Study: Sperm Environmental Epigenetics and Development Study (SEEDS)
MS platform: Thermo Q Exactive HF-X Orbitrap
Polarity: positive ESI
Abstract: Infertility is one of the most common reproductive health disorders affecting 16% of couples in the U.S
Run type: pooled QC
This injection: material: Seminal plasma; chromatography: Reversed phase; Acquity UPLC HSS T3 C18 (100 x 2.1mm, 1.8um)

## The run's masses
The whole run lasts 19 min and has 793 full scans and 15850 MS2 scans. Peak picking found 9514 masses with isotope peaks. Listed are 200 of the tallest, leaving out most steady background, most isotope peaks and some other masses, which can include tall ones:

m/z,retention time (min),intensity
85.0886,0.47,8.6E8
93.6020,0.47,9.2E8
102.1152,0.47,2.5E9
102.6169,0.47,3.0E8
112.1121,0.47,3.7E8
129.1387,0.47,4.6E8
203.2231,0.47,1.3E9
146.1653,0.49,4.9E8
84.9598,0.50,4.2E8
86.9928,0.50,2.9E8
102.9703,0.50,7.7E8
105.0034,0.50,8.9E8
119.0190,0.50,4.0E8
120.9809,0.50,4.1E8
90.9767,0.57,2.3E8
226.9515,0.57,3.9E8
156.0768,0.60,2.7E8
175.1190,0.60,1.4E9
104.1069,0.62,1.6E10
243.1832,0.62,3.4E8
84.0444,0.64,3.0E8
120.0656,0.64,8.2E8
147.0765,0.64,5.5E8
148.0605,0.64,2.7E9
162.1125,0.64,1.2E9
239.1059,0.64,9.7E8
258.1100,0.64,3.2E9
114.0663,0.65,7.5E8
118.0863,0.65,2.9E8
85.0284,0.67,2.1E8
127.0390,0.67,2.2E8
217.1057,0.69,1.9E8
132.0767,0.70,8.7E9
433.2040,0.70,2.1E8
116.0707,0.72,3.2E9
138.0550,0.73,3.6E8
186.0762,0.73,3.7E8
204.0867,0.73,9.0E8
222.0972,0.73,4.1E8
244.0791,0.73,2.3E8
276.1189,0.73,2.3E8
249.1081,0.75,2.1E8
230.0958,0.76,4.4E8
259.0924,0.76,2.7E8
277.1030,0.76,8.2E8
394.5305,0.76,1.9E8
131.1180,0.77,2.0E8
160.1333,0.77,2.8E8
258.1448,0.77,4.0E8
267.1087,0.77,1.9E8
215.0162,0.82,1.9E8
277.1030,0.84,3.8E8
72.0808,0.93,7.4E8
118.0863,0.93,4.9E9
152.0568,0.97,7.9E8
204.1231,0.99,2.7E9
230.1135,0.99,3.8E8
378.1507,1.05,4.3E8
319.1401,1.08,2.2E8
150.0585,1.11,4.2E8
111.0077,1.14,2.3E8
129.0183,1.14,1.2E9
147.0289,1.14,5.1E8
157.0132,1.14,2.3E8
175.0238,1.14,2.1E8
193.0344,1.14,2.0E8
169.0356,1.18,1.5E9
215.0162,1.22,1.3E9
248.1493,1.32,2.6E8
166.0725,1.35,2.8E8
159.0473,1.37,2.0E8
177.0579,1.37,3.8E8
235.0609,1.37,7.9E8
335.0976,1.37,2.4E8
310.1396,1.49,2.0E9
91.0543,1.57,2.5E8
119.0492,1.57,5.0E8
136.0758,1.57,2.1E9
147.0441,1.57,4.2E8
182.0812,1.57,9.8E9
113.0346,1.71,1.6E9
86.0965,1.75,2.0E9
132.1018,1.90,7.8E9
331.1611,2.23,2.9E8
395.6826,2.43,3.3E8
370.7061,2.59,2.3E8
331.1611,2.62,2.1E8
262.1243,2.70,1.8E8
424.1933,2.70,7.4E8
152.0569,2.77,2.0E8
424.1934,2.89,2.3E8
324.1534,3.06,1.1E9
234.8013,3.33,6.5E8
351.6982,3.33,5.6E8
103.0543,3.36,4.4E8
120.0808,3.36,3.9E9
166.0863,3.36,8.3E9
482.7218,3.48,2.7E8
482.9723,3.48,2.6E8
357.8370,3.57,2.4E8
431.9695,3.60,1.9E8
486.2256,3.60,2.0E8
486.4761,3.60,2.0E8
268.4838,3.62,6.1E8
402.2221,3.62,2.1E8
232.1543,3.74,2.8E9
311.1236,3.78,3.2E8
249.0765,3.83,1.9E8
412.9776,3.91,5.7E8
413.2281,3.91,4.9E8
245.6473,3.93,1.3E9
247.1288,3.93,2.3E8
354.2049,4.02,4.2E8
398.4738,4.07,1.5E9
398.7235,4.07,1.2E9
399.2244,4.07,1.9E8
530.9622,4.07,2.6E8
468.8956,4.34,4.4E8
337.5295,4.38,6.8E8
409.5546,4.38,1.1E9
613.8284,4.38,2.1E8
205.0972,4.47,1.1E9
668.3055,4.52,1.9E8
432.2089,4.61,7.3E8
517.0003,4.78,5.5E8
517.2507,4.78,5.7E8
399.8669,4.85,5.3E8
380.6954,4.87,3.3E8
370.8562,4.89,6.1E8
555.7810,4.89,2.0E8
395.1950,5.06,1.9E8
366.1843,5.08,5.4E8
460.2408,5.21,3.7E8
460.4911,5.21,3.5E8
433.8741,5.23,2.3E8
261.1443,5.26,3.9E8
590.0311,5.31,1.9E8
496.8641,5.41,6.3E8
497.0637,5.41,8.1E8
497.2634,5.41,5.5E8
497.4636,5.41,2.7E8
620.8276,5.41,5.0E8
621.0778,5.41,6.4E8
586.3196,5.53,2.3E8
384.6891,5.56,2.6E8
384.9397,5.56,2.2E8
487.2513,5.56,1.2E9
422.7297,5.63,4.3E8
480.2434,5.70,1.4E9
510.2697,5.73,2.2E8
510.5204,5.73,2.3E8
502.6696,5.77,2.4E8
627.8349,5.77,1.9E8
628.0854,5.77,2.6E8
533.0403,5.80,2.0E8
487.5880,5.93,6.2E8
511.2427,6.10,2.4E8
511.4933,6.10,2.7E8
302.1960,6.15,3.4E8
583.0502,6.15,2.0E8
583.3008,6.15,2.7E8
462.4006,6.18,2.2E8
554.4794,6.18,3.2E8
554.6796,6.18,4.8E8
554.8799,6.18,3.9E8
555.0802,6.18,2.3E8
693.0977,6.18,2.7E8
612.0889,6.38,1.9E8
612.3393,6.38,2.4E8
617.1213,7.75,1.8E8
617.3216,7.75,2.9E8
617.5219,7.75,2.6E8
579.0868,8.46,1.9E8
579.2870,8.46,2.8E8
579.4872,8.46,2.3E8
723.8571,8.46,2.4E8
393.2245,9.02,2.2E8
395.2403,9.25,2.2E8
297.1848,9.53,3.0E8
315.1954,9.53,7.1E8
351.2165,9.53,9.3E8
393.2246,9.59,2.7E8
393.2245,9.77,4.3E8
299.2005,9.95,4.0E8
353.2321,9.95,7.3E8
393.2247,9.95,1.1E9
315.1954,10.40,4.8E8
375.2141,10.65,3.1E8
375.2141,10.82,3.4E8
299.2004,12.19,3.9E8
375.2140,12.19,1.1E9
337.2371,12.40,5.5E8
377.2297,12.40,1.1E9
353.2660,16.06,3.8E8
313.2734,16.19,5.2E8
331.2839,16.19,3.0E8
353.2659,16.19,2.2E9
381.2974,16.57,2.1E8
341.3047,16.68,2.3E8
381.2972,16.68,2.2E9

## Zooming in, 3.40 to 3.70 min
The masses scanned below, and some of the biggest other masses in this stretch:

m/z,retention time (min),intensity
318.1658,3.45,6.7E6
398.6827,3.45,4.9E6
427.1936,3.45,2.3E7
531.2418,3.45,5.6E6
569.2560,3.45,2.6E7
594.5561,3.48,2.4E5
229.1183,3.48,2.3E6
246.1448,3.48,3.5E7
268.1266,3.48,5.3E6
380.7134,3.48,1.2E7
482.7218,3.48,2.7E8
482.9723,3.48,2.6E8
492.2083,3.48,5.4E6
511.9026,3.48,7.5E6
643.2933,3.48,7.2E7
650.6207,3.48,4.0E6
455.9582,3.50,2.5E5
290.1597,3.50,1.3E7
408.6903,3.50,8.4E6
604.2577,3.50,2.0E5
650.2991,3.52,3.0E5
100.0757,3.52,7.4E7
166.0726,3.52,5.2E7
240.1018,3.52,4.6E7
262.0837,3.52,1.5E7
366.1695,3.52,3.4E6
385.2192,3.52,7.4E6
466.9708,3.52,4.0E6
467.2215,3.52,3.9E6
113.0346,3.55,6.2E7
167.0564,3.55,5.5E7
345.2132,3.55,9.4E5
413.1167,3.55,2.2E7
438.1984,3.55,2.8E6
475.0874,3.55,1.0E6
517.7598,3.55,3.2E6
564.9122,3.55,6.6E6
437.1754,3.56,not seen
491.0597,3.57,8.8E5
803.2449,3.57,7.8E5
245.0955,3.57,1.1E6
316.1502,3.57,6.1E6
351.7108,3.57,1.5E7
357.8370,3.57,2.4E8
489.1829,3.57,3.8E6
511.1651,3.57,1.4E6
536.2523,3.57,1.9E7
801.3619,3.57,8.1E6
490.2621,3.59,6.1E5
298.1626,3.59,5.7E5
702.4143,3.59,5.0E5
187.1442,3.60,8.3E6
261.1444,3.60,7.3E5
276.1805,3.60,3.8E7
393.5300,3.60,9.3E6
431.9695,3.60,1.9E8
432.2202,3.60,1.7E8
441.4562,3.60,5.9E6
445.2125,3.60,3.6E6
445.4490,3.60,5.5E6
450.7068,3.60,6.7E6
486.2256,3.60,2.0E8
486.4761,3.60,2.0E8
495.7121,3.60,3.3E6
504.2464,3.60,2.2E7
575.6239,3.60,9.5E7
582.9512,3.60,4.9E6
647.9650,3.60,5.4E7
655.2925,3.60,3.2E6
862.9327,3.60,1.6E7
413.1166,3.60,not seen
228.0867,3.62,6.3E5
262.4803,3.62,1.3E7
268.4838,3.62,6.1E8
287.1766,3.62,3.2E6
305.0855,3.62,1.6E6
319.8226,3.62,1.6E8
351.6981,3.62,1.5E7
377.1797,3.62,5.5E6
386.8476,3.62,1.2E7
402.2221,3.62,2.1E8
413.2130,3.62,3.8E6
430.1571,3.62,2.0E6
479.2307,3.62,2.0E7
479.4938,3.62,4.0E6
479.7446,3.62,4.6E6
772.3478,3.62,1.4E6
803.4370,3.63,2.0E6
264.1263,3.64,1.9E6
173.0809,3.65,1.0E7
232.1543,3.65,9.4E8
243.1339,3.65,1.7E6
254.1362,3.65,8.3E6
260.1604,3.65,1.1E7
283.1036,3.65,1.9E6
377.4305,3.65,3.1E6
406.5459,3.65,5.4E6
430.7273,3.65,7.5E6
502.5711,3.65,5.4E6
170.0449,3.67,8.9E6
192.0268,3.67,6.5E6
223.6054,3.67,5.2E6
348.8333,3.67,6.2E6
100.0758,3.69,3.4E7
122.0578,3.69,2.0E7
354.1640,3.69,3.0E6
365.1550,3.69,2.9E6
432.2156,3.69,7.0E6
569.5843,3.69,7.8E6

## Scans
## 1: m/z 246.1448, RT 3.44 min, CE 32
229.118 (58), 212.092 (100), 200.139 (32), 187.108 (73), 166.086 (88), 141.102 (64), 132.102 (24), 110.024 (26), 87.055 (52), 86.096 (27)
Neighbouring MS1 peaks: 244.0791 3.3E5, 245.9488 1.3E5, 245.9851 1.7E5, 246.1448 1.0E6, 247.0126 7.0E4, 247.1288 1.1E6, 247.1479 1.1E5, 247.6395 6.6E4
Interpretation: Ion formula C10H20N3O4+; adduct and structure open. Likely class: Carboxylic acids and derivatives.
Fragment ions:
  86.096 C5H12N+
  87.055 C3H7N2O+
  110.024 C5H4NO2+
  132.102 C6H14NO2+
  141.102 C7H13N2O+
  166.086 C9H12NO2+
  187.108 C8H15N2O3+ (C2H5NO lost)
  200.139 C9H18N3O2+ (CH2O2 lost)
  229.118 C10H17N2O4+ (NH3 lost)

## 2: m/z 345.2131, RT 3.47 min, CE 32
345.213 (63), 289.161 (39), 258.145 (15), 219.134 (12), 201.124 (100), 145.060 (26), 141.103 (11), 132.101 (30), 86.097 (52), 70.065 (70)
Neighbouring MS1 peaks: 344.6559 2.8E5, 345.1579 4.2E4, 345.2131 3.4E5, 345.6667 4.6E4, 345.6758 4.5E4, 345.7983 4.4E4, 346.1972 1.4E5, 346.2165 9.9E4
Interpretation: Likely formula C15H28N4O5 ([M+H]+, ion C15H29N4O5+). A better scan would help confirm this. The spectrum may be mixed.
Fragment ions:
  70.065 C4H8N+
  86.097 C5H12N+
  141.103 C7H13N2O+
  145.060 C5H9N2O3+
  201.124 C9H17N2O3+
  219.134 C9H19N2O4+
  258.145 C11H20N3O4+ (C4H9NO lost)
  345.213 C15H29N4O5+ (precursor)

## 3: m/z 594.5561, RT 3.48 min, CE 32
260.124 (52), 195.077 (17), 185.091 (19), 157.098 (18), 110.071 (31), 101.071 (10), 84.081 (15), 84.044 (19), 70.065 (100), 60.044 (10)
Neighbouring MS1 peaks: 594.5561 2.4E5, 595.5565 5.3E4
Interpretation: Small ions: 110.071 C5H8N3+, 101.071 C4H9N2O+, 84.081 C5H10N+, 84.044 C4H6NO+, 70.065 C4H8N+, 60.044 C2H6NO+. No confident formula. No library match.

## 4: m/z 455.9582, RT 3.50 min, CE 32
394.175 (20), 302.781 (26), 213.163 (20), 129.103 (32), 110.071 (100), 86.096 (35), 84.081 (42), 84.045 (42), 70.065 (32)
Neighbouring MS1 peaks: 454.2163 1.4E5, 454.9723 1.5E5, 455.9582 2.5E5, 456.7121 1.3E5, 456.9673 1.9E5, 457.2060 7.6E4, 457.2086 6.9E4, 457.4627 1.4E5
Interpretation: Small ions: 110.071 C5H8N3+, 86.096 C5H12N+, 84.081 C5H10N+, 84.045 C4H6NO+, 70.065 C4H8N+. No confident formula. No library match.

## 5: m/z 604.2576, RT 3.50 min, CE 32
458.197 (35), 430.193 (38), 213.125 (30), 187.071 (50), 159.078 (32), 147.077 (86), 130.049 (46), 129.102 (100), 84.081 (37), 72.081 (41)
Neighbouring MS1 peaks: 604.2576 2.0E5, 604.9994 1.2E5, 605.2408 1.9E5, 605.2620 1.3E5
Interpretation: Small ions: 147.077 C5H11N2O3+, 129.102 C6H13N2O+, 84.081 C5H10N+, 72.081 C4H10N+. No confident formula. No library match.

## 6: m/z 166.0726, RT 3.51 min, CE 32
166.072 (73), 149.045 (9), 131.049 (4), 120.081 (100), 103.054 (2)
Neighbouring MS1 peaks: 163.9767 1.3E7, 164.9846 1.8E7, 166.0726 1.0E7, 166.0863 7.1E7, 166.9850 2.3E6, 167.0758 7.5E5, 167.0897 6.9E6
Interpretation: Tentative composition C6H8N5O+. Much of the strong signal is not assigned to this ion. The spectrum may be mixed.

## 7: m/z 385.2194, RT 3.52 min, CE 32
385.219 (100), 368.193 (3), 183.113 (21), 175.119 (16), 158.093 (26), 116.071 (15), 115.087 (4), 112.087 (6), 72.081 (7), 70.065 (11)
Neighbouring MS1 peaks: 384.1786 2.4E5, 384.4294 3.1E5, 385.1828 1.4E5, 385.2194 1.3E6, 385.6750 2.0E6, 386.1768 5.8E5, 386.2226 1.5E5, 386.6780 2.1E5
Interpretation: Likely formula C16H28N6O5 ([M+H]+, ion C16H29N6O5+). Likely class: Polypeptides. The spectrum may be mixed.
Fragment ions:
  70.065 C4H8N+
  72.081 C4H10N+
  112.087 C5H10N3+
  115.087 C5H11N2O+
  116.071 C5H10NO2+
  158.093 C6H12N3O2+
  175.119 C6H15N4O2+
  183.113 C9H15N2O2+
  368.193 C16H26N5O5+ (NH3 lost)
  385.219 C16H29N6O5+ (precursor)
Ranked candidates:
  PyroGlu-Val-Arg, CC(C)C(NC(=O)C1CCC(=O)N1)C(=O)NC(CCCN=C(N)N)C(=O)O as [M+H]+: 0.44
  glutamylvalylarginine, CC(C)C(NC(=O)C(N)CCC(=O)O)C(=O)NC(CCCN=C(N)N)C(=O)O as [M+H-H2O]+: 0.13
  not listed: 0.43

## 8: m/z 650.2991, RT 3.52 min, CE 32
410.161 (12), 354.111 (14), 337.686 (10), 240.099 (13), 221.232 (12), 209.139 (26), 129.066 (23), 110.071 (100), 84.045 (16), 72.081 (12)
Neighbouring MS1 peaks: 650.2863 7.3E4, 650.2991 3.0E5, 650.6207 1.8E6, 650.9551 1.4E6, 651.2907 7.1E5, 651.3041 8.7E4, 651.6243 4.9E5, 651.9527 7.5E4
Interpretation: Small ions: 129.066 C5H9N2O2+, 110.071 C5H8N3+, 84.045 C4H6NO+, 72.081 C4H10N+. Ranked ion formulas (unconfirmed): C25H44N7O13+ 0.24. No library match. The spectrum may be mixed.

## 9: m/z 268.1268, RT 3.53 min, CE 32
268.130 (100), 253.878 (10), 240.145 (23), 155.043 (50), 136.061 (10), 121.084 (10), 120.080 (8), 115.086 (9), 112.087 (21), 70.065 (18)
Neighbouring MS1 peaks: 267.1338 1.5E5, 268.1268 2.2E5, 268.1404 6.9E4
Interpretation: Appears at about the same time as scan 1, and the two masses fit one molecule, C10H19N3O4, as [M+H]+ there and [M+Na]+ here. Going by this scan only: Small ions: 136.061 C5H6N5+, 115.086 C5H11N2O+, 112.087 C5H10N3+, 70.065 C4H8N+. No confident formula. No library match.

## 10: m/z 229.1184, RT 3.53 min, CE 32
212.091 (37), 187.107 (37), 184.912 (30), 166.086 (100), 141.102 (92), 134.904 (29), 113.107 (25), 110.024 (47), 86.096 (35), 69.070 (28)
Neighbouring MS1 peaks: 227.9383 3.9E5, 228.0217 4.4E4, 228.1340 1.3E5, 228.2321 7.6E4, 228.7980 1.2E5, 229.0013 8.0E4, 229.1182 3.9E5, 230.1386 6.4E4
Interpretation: Appears at about the same time as scan 1, and together they fit one molecule, C10H19N3O4, as [M+H]+ there and [M+H-NH3]+ here. That would make the ion C10H17N2O4+.
Fragment ions:
  69.070 C5H9+
  86.096 C5H12N+
  110.024 C5H4NO2+
  113.107 C6H13N2+
  141.102 C7H13N2O+ (C3H4O3 lost)
  166.086 C9H12NO2+ (CH5NO2 lost)
  187.107 C8H15N2O3+ (C2H2O lost)
  212.091 C10H14NO4+ (NH3 lost)
Ranked candidates for C10H18N2O5 [M+H-H2O]+:
  Asp-Ile, CCC(C)C(NC(=O)C(N)CC(=O)O)C(=O)O: 0.24
  aspartylleucine, CC(C)CC(NC(=O)C(N)CC(=O)O)C(=O)O: 0.03
  not listed: 0.73

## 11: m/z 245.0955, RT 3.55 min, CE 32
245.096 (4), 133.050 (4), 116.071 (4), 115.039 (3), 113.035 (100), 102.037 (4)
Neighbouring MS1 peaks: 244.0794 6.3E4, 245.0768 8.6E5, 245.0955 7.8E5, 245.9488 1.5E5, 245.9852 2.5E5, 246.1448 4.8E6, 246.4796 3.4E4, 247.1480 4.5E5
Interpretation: Tentative composition C10H17N2O3S+. The spectrum may be mixed.
Fragment ions:
  113.035 C4H5N2O2+
  245.096 C10H17N2O3S+ (precursor)

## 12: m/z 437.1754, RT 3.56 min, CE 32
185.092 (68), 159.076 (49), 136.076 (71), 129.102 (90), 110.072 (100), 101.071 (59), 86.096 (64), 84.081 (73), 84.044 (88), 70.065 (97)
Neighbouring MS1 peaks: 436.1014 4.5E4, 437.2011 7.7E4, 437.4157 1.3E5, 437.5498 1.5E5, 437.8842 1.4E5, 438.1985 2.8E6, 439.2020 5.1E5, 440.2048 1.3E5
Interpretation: Small ions: 159.076 C6H11N2O3+, 136.076 C8H10NO+, 129.102 C6H13N2O+, 110.072 C5H8N3+, 101.071 C4H9N2O+, 86.096 C5H12N+, 84.081 C5H10N+, 84.044 C4H6NO+, 70.065 C4H8N+. No confident formula. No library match.

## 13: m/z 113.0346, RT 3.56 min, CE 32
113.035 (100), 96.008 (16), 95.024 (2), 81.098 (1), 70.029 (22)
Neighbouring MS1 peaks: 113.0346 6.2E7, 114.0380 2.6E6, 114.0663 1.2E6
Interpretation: Likely Uracil, O=c1cc[nH]c(=O)[nH]1 or a close isomer (C4H4N2O2, [M+H]+). Likely class: Diazines.
Fragment ions:
  70.029 C3H4NO+ (HNCO lost)
  95.024 C4H3N2O+ (H2O lost)
  96.008 C4H2NO2+ (NH3 lost)
  113.035 C4H5N2O2+ (precursor)
Ranked candidates for C4H4N2O2 [M+H]+:
  Uracil, O=c1cc[nH]c(=O)[nH]1: 0.20
  not listed: 0.80

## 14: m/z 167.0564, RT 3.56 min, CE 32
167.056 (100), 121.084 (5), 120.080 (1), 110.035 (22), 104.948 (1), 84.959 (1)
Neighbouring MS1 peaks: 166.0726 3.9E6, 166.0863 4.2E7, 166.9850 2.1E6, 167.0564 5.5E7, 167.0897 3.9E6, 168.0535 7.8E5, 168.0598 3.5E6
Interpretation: [M+H]+ of C6H6N4O2, probably 1-Methylxanthine, Cn1c(=O)[nH]c2nc[nH]c2c1=O. Likely class: Imidazopyrimidines.
Fragment ions:
  110.035 C4H4N3O+ (C2H3NO lost)
  167.056 C6H7N4O2+ (precursor)
Ranked candidates for C6H6N4O2 [M+H]+:
  1-Methylxanthine, Cn1c(=O)[nH]c2nc[nH]c2c1=O: 0.87
  not listed: 0.13

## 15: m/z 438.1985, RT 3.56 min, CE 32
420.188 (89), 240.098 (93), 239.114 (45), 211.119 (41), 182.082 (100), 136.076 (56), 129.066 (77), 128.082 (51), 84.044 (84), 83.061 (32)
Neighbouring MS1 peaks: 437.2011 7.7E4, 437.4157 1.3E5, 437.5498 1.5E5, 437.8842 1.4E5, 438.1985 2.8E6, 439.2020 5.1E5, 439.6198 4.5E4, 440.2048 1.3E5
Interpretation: [M+H]+ of C19H27N5O7; a weak lead is NC(=O)CCC(N)C(=O)NC(CCC(N)=O)C(=O)NC(Cc1ccc(O)cc1)C(=O)O or something close to it.
Fragment ions:
  83.061 C4H7N2+
  84.044 C4H6NO+
  128.082 C5H10N3O+
  129.066 C5H9N2O2+
  136.076 C8H10NO+
  182.082 C9H12NO3+
  211.119 C9H15N4O2+
  240.098 C10H14N3O4+
  420.188 C19H26N5O6+ (H2O lost)

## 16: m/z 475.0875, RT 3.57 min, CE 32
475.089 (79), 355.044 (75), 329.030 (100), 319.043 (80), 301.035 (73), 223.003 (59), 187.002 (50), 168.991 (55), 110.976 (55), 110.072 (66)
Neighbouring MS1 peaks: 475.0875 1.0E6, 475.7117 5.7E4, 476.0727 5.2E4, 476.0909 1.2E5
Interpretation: Precursor loses C6H10O4 to 329.030. Small ions: 110.072 C5H8N3+. No confident formula. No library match.

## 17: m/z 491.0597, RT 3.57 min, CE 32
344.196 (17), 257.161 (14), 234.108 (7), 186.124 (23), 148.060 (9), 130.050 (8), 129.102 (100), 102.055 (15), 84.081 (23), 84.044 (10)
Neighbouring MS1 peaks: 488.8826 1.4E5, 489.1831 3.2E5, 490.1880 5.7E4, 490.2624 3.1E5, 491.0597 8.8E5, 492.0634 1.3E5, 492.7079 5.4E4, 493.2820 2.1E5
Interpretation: Small ions: 130.050 C5H8NO3+, 129.102 C6H13N2O+, 102.055 C4H8NO2+, 84.081 C5H10N+, 84.044 C4H6NO+. No confident formula. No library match.

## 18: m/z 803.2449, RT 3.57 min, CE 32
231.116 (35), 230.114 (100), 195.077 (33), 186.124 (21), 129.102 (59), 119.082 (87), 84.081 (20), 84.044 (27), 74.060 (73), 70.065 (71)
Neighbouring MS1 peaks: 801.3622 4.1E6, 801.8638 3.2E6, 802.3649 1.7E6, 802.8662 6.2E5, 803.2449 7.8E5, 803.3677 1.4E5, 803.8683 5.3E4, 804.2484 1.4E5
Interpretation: Small ions: 129.102 C6H13N2O+, 119.082 C4H11N2O2+, 84.081 C5H10N+, 84.044 C4H6NO+, 74.060 C3H8NO+, 70.065 C4H8N+. No confident formula. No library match. The spectrum may be mixed.

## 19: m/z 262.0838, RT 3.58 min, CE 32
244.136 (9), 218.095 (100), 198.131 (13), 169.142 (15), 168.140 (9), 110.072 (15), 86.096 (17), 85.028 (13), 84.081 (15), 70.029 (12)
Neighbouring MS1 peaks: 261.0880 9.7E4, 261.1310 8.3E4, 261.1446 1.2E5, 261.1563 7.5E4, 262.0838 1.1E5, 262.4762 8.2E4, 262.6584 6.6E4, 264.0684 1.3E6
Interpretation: Precursor loses CO2 to 218.095. Small ions: 110.072 C5H8N3+, 86.096 C5H12N+, 85.028 C4H5O2+, 84.081 C5H10N+, 70.029 C3H4NO+. No confident formula. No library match. The spectrum may be mixed.

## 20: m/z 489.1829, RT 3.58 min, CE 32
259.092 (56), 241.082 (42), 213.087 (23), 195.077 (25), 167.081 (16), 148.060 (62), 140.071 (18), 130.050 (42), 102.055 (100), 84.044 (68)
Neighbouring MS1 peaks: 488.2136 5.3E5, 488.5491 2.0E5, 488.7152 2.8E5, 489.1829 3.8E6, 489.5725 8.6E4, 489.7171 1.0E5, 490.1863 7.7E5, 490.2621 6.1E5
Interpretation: Likely formula C19H28N4O11 ([M+H]+, ion C19H29N4O11+).
Fragment ions:
  84.044 C4H6NO+
  102.055 C4H8NO2+
  130.050 C5H8NO3+
  140.071 C7H10NO2+
  148.060 C5H10NO4+
  167.081 C8H11N2O2+
  195.077 C9H11N2O3+
  213.087 C9H13N2O4+
  241.082 C10H13N2O5+
  259.092 C10H15N2O6+
Ranked candidates:
  CC(O)C(NC(=O)C1CCC(=O)N1)C(=O)NC(CCC(=O)O)C(=O)NC(CCC(=O)O)C(=O)O as [M+H]+ (in silico): 0.08
  CC(O)C(NC(=O)C(N)CCC(=O)O)C(=O)NC(CCC(=O)O)C(=O)NC(CCC(=O)O)C(=O)O as [M+H-H2O]+ (in silico): 0.04
  not listed: 0.88

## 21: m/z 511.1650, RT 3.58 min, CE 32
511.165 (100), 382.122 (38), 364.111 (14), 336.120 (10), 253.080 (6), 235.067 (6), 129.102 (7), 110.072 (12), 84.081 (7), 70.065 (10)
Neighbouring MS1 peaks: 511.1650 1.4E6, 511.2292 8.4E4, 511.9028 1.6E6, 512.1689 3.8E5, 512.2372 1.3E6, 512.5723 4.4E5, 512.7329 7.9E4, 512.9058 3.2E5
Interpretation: Comes out with scan 20, and together they fit one molecule, C19H28N4O11, as [M+H]+ there and [M+Na]+ here. The ion is then C19H28N4NaO11+.
Fragment ions:
  70.065 C4H8N+
  84.081 C5H10N+
  110.072 C5H8N3+
  129.102 C6H13N2O+
  235.067 C6H11N4O6+
  253.080 C9H14N2NaO5+
  364.111 C14H19N3NaO7+
  382.122 C14H21N3NaO8+
  511.165 C19H28N4NaO11+ (precursor)

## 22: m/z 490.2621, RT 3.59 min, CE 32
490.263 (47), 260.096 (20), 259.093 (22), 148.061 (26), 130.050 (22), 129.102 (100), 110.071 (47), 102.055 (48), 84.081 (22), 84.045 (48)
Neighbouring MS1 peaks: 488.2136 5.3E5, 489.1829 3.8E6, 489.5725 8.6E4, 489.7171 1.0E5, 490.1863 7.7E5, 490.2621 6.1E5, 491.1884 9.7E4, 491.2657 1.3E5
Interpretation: Likely formula C19H35N7O8 ([M+H]+, ion C19H36N7O8+). Likely class: Polypeptides. A better scan would help confirm this. The spectrum may be mixed.
Fragment ions:
  84.045 C4H6NO+
  84.081 C5H10N+
  102.055 C4H8NO2+
  110.071 C5H8N3+
  129.102 C6H13N2O+
  130.050 C5H8NO3+
  148.061 C5H10NO4+
  259.093 C10H15N2O6+
  490.263 C19H36N7O8+ (precursor)

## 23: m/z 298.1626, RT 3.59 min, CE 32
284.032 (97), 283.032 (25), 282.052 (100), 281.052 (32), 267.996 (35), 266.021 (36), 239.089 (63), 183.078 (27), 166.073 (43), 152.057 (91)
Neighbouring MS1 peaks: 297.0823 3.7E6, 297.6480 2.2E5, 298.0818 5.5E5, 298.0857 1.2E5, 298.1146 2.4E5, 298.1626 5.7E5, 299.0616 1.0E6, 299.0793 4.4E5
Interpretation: Ion formula C13H25NNaO5+; adduct and structure open. Another ion of the same compound would help confirm this. Much of the strong signal is not assigned to this ion. The spectrum may be mixed.

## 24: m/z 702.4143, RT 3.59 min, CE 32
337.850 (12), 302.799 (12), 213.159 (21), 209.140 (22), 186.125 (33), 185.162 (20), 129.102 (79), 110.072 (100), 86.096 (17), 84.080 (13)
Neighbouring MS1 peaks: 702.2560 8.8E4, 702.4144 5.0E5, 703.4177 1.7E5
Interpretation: Small ions: 129.102 C6H13N2O+, 110.072 C5H8N3+, 86.096 C5H12N+, 84.080 C5H10N+. No confident formula. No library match.

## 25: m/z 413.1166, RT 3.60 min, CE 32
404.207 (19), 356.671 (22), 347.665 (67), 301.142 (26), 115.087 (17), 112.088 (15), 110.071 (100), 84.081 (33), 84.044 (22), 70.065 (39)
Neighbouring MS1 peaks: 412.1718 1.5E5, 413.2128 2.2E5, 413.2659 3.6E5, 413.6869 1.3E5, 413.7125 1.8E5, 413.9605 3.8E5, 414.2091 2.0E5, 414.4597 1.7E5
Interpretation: Ion formula C15H22N2NaO10+; adduct and structure open. A better scan would help confirm this.

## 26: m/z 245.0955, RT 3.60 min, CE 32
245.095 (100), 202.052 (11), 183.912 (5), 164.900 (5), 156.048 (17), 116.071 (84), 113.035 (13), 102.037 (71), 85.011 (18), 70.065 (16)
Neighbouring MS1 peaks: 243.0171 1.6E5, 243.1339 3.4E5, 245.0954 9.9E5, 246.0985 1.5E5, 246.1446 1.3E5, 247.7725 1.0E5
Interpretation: Likely formula C10H16N2O3S ([M+H]+, ion C10H17N2O3S+). Likely class: Carboxylic acids and derivatives.
Fragment ions:
  70.065 C4H8N+
  85.011 C4H5S+
  102.037 C4H8NS+
  113.035 C4H5N2O2+
  116.071 C5H10NO2+
  156.048 C7H10NOS+ (C3H7NO2 lost)
  245.095 C10H17N2O3S+ (precursor)

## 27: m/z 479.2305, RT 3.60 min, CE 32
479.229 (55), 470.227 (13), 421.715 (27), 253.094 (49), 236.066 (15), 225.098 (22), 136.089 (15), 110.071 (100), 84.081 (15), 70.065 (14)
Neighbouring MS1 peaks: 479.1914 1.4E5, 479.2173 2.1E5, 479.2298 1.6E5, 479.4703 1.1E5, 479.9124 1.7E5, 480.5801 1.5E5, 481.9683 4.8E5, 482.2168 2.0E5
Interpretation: Small ions: 110.071 C5H8N3+, 84.081 C5H10N+, 70.065 C4H8N+. No confident formula. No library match. The spectrum may be mixed.

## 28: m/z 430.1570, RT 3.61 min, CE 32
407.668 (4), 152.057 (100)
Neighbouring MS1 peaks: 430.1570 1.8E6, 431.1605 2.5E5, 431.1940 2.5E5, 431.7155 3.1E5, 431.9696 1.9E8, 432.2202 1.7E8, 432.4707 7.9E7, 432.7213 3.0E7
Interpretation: Likely formula C16H23N5O9 ([M+H]+, ion C16H24N5O9+).
Fragment ions:
  152.057 C5H6N5O+

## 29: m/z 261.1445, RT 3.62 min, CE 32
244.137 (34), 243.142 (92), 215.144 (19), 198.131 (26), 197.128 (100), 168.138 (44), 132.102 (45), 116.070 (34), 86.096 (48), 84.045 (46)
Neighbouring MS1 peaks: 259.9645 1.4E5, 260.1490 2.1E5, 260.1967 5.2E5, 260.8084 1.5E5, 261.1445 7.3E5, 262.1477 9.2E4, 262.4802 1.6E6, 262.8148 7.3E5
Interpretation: Ion formula C11H21N2O5+; adduct and structure open. Likely class: Carboxylic acids and derivatives.
Fragment ions:
  84.045 C4H6NO+
  86.096 C5H12N+
  116.070 C5H10NO2+
  132.102 C6H14NO2+
  168.138 C10H18NO+ (CH3NO4 lost)
  197.128 C10H17N2O2+ (CH2O2 + H2O lost)

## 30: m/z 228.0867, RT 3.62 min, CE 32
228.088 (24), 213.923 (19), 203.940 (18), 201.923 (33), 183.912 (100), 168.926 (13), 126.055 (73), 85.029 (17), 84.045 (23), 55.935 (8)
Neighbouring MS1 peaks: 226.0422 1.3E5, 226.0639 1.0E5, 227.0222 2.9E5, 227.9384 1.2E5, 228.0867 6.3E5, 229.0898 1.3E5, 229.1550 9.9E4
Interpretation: Small ions: 126.055 C6H8NO2+, 85.029 C4H5O2+, 84.045 C4H6NO+. No confident formula. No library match.

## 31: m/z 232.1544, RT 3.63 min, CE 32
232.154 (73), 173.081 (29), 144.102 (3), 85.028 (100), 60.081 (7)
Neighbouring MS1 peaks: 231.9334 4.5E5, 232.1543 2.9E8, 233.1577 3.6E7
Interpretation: Ion formula C11H22NO4+; adduct and structure open.
Fragment ions:
  60.081 C3H10N+
  85.028 C4H5O2+
  173.081 C8H13O4+ (C3H9N lost)
  232.154 C11H22NO4+ (precursor)

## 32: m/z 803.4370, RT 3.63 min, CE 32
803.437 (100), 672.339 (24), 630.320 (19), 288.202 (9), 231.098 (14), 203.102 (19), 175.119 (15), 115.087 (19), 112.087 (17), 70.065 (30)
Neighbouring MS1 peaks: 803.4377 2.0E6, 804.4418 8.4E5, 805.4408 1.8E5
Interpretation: Small ions: 115.087 C5H11N2O+, 112.087 C5H10N3+, 70.065 C4H8N+. No confident formula. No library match.

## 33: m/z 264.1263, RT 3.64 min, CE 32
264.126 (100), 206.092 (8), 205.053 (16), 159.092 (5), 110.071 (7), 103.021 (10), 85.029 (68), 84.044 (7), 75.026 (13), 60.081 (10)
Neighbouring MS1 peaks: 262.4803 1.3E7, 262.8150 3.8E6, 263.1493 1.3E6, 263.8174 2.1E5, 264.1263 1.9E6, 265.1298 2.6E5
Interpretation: Ion formula C11H22NO4S+; adduct and structure open. Likely class: Fatty Acyls.
Fragment ions:
  60.081 C3H10N+
  75.026 C3H7S+
  84.044 C4H6NO+
  85.029 C4H5O2+
  103.021 C4H7OS+
  205.053 C8H13O4S+ (C3H9N lost)
  264.126 C11H22NO4S+ (precursor)

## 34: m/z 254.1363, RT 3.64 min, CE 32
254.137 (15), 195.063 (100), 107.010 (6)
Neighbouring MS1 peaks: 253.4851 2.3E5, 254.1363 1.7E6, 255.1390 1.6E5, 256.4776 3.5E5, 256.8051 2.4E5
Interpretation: Likely formula C11H21NO4 ([M+Na]+, ion C11H21NNaO4+).
Fragment ions:
  107.010 C4H4NaO2+
  195.063 C8H12NaO4+ (C3H9N lost)
  254.137 C11H21NNaO4+ (precursor)

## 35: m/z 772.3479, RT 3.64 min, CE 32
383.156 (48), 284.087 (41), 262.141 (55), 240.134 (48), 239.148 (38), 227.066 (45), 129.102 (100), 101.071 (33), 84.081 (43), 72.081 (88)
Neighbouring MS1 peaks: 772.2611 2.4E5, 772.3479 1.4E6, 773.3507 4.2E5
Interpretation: Likely formula C31H49N9O14 ([M+H]+, ion C31H50N9O14+).
Fragment ions:
  72.081 C4H10N+
  84.081 C5H10N+
  101.071 C4H9N2O+
  129.102 C6H13N2O+
  227.066 C9H11N2O5+
  240.134 C11H18N3O3+
  284.087 C11H14N3O6+
Ranked candidates for C31H49N9O14 [M+H]+:
  CC(C)C(NC(=O)CNC(=O)C(CC(=O)O)NC(=O)C1CCC(=O)N1)C(=O)NC(CCC(N)=O)C(=O)NC(CCCCN)C(=O)NC(CC(=O)O)C(=O)O (in silico): 0.15
  not listed: 0.85

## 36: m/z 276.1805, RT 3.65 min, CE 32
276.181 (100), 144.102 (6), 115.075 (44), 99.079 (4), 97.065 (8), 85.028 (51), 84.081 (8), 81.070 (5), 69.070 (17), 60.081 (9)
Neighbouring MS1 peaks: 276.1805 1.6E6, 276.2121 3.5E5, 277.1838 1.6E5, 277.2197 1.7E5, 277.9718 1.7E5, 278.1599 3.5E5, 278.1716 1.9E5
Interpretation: CAR 6:0;O, C13H25NO5, [M+H]+; acylcarnitine by its class-specific fragments. The places of the oxygens and of any double bond are not determined.
Fragment ions:
  60.081 C3H10N+
  69.070 C5H9+
  81.070 C6H9+
  84.081 C5H10N+
  85.028 C4H5O2+
  97.065 C6H9O+
  115.075 C6H11O2+
  144.102 C7H14NO2+
  276.181 C13H26NO5+ (precursor)

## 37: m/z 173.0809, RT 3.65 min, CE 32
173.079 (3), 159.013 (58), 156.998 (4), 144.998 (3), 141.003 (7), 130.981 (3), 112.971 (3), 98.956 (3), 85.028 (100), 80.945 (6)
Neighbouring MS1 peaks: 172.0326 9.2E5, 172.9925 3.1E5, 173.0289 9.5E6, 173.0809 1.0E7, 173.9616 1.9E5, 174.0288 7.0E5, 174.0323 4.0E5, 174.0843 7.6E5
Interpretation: Elutes with scan 31, which has this ion among its fragments, so it may be a piece broken off in the ion source. Going by this scan only: Ion formula C8H13O4+; adduct and structure open. Possibly formed in the source.
Fragment ions:
  85.028 C4H5O2+ (C4H8O2 lost)
  173.079 C8H13O4+ (precursor)

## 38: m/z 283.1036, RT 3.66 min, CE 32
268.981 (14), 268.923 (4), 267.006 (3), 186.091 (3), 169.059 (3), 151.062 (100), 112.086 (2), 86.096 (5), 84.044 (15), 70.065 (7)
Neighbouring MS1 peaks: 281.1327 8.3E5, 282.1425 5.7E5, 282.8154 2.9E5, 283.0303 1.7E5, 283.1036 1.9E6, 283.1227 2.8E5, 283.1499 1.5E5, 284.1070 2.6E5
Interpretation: Likely formula C11H14N4O5 ([M+H]+, ion C11H15N4O5+).
Fragment ions:
  70.065 C4H8N+
  84.044 C4H6NO+
  86.096 C5H12N+
  151.062 C6H7N4O+

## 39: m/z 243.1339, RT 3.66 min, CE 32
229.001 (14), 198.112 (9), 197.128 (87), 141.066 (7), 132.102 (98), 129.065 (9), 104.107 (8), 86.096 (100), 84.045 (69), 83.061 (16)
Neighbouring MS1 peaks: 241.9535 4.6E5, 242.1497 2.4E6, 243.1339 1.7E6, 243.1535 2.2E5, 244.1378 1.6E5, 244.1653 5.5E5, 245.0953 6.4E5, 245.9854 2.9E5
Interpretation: Likely formula C11H18N2O4 ([M+H]+, ion C11H19N2O4+). Likely class: Carboxylic acids and derivatives.
Fragment ions:
  83.061 C4H7N2+
  84.045 C4H6NO+
  86.096 C5H12N+
  104.107 C5H14NO+
  129.065 C5H9N2O2+
  132.102 C6H14NO2+
  141.066 C6H9N2O2+
  197.128 C10H17N2O2+ (CH2O2 lost)
  198.112 C10H16NO3+ (CH3NO lost)
Ranked candidates for C11H18N2O4 [M+H]+:
  3-(5-butan-2-yl-3,6-dioxopiperazin-2-yl)propanoic acid, CCC(C)C1NC(=O)C(CCC(=O)O)NC1=O: 0.04
  PyroglutamylIsoleucine, CCC(C)C(NC(=O)C1CCC(=O)N1)C(=O)O: 0.04
  Pyroglutamylleucine, CC(C)CC(NC(=O)C1CCC(=O)N1)C(=O)O: 0.04
  not listed: 0.88

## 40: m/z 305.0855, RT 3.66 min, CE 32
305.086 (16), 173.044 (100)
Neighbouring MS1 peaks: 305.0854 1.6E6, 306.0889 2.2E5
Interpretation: Comes out with scan 38, and the two masses fit one molecule, C11H14N4O5, as [M+H]+ there and [M+Na]+ here. That would make the ion C11H14N4NaO5+.
Fragment ions:
  173.044 C6H6N4NaO+
  305.086 C11H14N4NaO5+ (precursor)

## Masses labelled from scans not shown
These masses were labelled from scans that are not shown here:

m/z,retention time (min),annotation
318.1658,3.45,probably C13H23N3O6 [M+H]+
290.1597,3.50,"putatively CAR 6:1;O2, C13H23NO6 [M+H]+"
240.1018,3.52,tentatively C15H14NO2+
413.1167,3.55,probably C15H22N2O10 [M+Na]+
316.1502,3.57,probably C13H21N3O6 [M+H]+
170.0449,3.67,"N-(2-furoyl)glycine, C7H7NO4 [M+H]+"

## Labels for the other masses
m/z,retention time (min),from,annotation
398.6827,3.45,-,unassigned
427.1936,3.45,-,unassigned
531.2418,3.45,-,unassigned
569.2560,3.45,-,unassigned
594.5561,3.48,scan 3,unassigned
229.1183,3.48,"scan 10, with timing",probably [M+H-NH3]+ of the molecule that gives 246.1448 (C10H19N3O4)
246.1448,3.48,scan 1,"C10H20N3O4+, which with 268.1266 and 229.1183 fits [M+H]+ of C10H19N3O4"
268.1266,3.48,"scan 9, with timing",probably [M+Na]+ of the molecule that gives 246.1448 (C10H19N3O4)
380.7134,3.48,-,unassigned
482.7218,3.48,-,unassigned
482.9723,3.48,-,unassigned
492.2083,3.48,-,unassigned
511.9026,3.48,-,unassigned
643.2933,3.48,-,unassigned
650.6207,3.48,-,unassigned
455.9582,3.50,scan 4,unassigned
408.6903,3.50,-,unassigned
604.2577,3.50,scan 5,unassigned
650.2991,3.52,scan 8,unassigned
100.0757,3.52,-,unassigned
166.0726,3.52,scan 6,tentatively C6H8N5O+ (the spectrum may be mixed)
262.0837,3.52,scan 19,unassigned
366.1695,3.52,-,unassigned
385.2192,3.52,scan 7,probably C16H28N6O5 [M+H]+ (the spectrum may be mixed)
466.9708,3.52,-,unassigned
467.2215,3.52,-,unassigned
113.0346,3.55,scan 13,"likely Uracil or an isomer, C4H4N2O2 [M+H]+"
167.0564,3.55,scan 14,"likely 1-Methylxanthine, C6H6N4O2 [M+H]+"
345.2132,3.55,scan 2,probably C15H28N4O5 [M+H]+ (the spectrum may be mixed)
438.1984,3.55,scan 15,"tentatively NC(=O)CCC(N)C(=O)NC(CCC(N)=O)C(=O)NC(Cc1ccc(O)cc1)C(=O)O or an isomer, C19H27N5O7 [M+H]+"
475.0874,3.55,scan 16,unassigned
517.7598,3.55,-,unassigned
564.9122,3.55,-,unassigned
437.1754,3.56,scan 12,unassigned
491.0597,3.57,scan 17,unassigned
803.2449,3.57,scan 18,unassigned
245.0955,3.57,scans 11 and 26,probably C10H16N2O3S [M+H]+
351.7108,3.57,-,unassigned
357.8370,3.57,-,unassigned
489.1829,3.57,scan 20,probably C19H28N4O11 [M+H]+
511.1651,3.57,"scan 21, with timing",probably [M+Na]+ of the molecule that gives 489.1829 (C19H28N4O11)
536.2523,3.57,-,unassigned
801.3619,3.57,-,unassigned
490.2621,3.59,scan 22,probably C19H35N7O8 [M+H]+ (the spectrum may be mixed)
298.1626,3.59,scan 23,probably C13H25NNaO5+ (the spectrum may be mixed)
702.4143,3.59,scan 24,unassigned
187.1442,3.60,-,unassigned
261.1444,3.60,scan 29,C11H21N2O5+
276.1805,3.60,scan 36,"CAR 6:0;O, C13H25NO5 [M+H]+"
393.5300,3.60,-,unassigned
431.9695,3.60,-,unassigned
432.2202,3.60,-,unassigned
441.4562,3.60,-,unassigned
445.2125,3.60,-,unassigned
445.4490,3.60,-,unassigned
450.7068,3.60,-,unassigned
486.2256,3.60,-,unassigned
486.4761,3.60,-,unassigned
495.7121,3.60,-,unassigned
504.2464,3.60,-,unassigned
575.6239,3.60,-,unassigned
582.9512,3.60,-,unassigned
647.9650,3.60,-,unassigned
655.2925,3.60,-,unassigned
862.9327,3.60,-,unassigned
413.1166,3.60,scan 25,"probably C15H22N2NaO10+ (not in the survey scan, so doubtful)"
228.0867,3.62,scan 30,unassigned
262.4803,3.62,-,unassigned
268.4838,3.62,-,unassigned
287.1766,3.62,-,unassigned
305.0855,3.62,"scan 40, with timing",probably [M+Na]+ of the molecule that gives 283.1036 (C11H14N4O5)
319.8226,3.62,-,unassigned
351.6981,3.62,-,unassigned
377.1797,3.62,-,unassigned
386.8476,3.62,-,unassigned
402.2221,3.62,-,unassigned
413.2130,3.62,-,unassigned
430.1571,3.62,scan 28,probably C16H23N5O9 [M+H]+
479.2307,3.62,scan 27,unassigned
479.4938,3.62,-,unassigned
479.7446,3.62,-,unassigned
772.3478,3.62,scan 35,probably C31H49N9O14 [M+H]+
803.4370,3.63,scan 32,unassigned
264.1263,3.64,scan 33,C11H22NO4S+
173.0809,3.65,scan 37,C8H13O4+
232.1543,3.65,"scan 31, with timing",probably [M+H]+ of the molecule that gives 254.1362 (C11H21NO4)
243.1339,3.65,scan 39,probably C11H18N2O4 [M+H]+
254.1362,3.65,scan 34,probably C11H21NO4 [M+Na]+
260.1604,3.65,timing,probably [M+NH4]+ of the molecule that gives 243.1339 (C11H18N2O4)
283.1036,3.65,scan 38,probably C11H14N4O5 [M+H]+
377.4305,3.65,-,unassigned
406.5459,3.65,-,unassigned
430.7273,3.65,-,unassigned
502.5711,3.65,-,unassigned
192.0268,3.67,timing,probably [M+Na]+ of the molecule that gives 170.0449 (N-(2-furoyl)glycine)
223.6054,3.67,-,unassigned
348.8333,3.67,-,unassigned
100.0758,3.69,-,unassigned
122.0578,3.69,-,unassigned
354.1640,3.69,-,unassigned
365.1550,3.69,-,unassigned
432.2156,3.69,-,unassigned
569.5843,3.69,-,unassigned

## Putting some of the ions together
- At 3.48 min, 3 masses probably come from one molecule, C10H19N3O4: 246.1448 [M+H]+, 268.1266 [M+Na]+ and 229.1183 [M+H-NH3]+.
- At 3.57 min, 2 masses probably come from one molecule, C19H28N4O11: 489.1829 [M+H]+ and 511.1651 [M+Na]+.
- At 3.65 min, 2 masses probably come from one molecule, C11H21NO4: 254.1362 [M+Na]+ and 232.1543 [M+H]+.
- At 3.65 min, 2 masses probably come from one molecule, C11H14N4O5: 283.1036 [M+H]+ and 305.0855 [M+Na]+.
- At 3.65 min, 2 masses probably come from one molecule, C11H18N2O4: 243.1339 [M+H]+ and 260.1604 [M+NH4]+.
- At 3.67 min, 2 masses probably come from one molecule, N-(2-furoyl)glycine (C7H7NO4): 170.0449 [M+H]+ and 192.0268 [M+Na]+.